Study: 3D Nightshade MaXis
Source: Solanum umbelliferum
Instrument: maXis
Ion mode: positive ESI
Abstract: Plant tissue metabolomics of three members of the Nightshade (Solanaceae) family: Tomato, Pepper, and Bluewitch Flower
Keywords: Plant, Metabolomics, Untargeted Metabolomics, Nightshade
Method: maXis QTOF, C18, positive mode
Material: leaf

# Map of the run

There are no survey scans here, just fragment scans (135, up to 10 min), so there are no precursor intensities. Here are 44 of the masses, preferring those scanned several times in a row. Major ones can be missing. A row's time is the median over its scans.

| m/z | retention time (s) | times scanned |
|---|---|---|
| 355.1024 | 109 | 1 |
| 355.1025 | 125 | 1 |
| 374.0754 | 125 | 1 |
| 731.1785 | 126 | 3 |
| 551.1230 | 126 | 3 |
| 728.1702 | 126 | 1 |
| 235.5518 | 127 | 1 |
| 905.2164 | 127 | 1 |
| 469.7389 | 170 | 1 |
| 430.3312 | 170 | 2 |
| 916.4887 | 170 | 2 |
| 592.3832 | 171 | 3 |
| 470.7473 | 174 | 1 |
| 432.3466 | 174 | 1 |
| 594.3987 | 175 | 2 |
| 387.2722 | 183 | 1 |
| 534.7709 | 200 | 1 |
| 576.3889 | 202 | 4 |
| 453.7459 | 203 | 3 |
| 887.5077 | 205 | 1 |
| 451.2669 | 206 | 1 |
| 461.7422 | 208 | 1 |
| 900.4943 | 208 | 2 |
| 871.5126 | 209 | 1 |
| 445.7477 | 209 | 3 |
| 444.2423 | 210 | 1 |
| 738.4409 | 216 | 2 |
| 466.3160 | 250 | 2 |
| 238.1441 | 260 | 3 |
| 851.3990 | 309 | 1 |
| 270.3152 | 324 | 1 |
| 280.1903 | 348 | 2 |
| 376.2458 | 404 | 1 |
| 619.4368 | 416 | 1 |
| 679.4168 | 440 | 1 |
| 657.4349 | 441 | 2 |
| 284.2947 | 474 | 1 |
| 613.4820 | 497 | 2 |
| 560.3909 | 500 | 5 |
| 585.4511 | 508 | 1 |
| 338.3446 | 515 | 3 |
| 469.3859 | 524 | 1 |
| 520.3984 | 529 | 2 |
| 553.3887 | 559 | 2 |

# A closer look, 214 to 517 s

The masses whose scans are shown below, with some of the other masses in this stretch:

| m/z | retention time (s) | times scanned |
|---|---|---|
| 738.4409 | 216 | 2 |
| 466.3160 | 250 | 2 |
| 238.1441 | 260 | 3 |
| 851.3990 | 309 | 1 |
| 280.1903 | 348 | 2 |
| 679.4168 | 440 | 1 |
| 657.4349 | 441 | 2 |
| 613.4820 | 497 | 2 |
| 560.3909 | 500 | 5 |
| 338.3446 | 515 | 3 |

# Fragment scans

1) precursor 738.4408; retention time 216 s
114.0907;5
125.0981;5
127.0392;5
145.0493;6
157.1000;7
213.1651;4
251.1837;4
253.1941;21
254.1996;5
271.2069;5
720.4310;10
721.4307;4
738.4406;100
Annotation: C39H64NO12+; most likely C39H63NO12 as [M+H]+. No structure assigned. Confidence 0.90.
Chance of each structure for C39H63NO12 [M+H]+:
- CC1CCC2(NC1)OC1CC3C4CC=C5CC(OC6OC(CO)C(O)C(OC7OC(CO)C(O)C(O)C7O)C6O)CCC5(C)C4CCC3(C)C1C2C 11%
- CC1CCC2(NC1)OC1CC3C4CC=C5CC(OC6OC(CO)C(OC7OC(CO)C(O)C(O)C7O)C(O)C6O)CCC5(C)C4CCC3(C)C1C2C (in silico) 5%
- CC1CCC(C(C)C2C(O)CC3C4CC=C5CC(OC6OC(CO)C(OC7OC(CO)C(O)C(O)C7O)C(O)C6O)CCC5(C)C4CCC32C)=NC1 5%
- CC1CCC2(NC1)OC1CC3C4CC=C5CC(OC6OC(COC7OC(CO)C(O)C(O)C7O)C(O)C(O)C6O)CCC5(C)C4CCC3(C)C1C2C (in silico) 3%
- something else 76%
Assigned peaks:
- 114.0907 = C6H12NO+
- 127.0392 = C6H7O3+
- 145.0493 = C6H9O4+
- 157.1000 = C12H13+
- 213.1651 = C16H21+
- 251.1837 = C12H27O5+
- 253.1941 = C19H25+
- 271.2069 = C19H27O+
- 720.4310 = C39H62NO11+ (H2O lost)
- 738.4406 = C39H64NO12+ (precursor)

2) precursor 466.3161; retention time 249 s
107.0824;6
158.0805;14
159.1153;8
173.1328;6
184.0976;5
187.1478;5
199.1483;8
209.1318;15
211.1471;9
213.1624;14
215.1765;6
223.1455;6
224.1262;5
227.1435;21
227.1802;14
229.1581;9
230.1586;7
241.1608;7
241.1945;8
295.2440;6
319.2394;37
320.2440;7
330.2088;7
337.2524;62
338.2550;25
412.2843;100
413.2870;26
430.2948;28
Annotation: C26H43NO6, [M+H]+: glycocholic acid or an isomer (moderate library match). CC(CCC(=O)NCC(=O)O)C1CCC2C3C(O)CC4CC(O)CCC4(C)C3CC(O)C12C The spectrum does not separate it from glycohyocholic acid (CC(CCC(=O)NCC(=O)O)C1CCC2C3C(O)C(O)C4CC(O)CCC4(C)C3CCC12C).
Assigned peaks:
- 158.0805 = C7H12NO3+
- 173.1328 = C13H17+
- 187.1478 = C14H19+
- 199.1483 = C15H19+
- 209.1318 = C16H17+
- 211.1471 = C16H19+
- 213.1624 = C16H21+
- 227.1435 = C16H19O+
- 227.1802 = C17H23+
- 229.1581 = C16H21O+
- 241.1945 = C18H25+
- 319.2394 = C24H31+
- 337.2524 = C24H33O+
- 412.2843 = C26H38NO3+ (3 H2O lost)
- 430.2948 = C26H40NO4+ (2 H2O lost)

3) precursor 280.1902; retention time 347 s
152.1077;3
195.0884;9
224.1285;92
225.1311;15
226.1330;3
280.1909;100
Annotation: C16H26NO3+; most likely C16H25NO3 as [M+H]+. No structure assigned. Confidence 0.97.
Assigned peaks:
- 224.1285 = C12H18NO3+ (C4H8 lost)
- 280.1909 = C16H26NO3+ (precursor)

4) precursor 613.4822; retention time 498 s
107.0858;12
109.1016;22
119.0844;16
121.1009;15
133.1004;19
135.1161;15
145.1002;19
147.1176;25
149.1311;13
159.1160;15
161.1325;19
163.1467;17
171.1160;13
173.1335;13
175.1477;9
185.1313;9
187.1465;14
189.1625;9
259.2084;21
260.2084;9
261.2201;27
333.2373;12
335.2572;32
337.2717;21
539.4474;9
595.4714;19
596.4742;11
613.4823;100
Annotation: C39H65O5+; most likely C39H64O5 as [M+H]+. No structure assigned. Confidence 0.95. Class: Glycerolipids.
Assigned peaks:
- 107.0858 = C8H11+
- 109.1016 = C8H13+
- 119.0844 = C9H11+
- 121.1009 = C9H13+
- 133.1004 = C10H13+
- 135.1161 = C10H15+
- 145.1002 = C11H13+
- 149.1311 = C11H17+
- 159.1160 = C12H15+
- 161.1325 = C12H17+
- 163.1467 = C12H19+
- 171.1160 = C13H15+
- 173.1335 = C13H17+
- 175.1477 = C13H19+
- 185.1313 = C14H17+
- 187.1465 = C14H19+
- 189.1625 = C14H21+
- 261.2201 = C18H29O+
- 335.2572 = C21H35O3+
- 337.2717 = C21H37O3+
- 539.4474 = C36H59O3+ (C3H6O2 lost)
- 595.4714 = C39H63O4+ (H2O lost)
- 613.4823 = C39H65O5+ (precursor)

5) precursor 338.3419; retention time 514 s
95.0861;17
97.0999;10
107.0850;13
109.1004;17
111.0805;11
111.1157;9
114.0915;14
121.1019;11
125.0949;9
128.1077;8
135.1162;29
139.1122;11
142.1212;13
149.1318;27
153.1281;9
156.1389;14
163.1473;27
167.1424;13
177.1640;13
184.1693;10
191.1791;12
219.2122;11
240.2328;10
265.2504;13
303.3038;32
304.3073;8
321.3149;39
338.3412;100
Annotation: Lipid FA 22:1 amide (C22H43NO, [M+H]+); chains and positions are not fixed. Confidence 0.96.
Assigned peaks:
- 95.0861 = C7H11+
- 97.0999 = C7H13+
- 107.0850 = C8H11+
- 109.1004 = C8H13+
- 111.0805 = C7H11O+
- 111.1157 = C8H15+
- 114.0915 = C6H12NO+
- 121.1019 = C9H13+
- 125.0949 = C8H13O+
- 128.1077 = C7H14NO+
- 135.1162 = C10H15+
- 139.1122 = C9H15O+
- 149.1318 = C11H17+
- 153.1281 = C10H17O+
- 156.1389 = C9H18NO+
- 163.1473 = C12H19+
- 167.1424 = C11H19O+
- 177.1640 = C13H21+
- 184.1693 = C11H22NO+
- 240.2328 = C15H30NO+ (C7H14 lost)
- 265.2504 = C18H33O+ (C4H11N lost)
- 303.3038 = C22H39+ (H2O + NH3 lost)
- 321.3149 = C22H41O+ (NH3 lost)
- 338.3412 = C22H44NO+ (precursor)

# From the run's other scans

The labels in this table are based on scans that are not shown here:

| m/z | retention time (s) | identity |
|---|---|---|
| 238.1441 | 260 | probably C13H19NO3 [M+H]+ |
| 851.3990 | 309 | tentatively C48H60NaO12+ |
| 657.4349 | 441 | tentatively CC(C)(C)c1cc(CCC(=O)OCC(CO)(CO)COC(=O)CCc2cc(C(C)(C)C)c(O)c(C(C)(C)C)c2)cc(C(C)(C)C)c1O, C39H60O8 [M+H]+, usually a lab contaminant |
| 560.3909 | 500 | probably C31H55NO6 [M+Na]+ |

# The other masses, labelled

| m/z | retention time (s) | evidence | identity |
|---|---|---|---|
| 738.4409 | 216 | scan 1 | probably C39H63NO12 [M+H]+ |
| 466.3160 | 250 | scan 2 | tentatively glycocholic acid or an isomer, C26H43NO6 [M+H]+ |
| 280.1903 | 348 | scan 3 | probably C16H25NO3 [M+H]+ |
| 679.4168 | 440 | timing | probably [M+Na]+ of the molecule that gives 657.4349 (C39H60O8), usually a lab contaminant |
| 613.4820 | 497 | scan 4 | probably C39H64O5 [M+H]+ |
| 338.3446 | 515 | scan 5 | FA 22:1 amide, C22H43NO [M+H]+, usually a lab contaminant |

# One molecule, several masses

- At 441 s, 2 masses probably come from one molecule, tentatively CC(C)(C)c1cc(CCC(=O)OCC(CO)(CO)COC(=O)CCc2cc(C(C)(C)C)c(O)c(C(C)(C)C)c2)cc(C(C)(C)C)c1O (C39H60O8), usually a lab contaminant: 657.4349 [M+H]+ and 679.4168 [M+Na]+.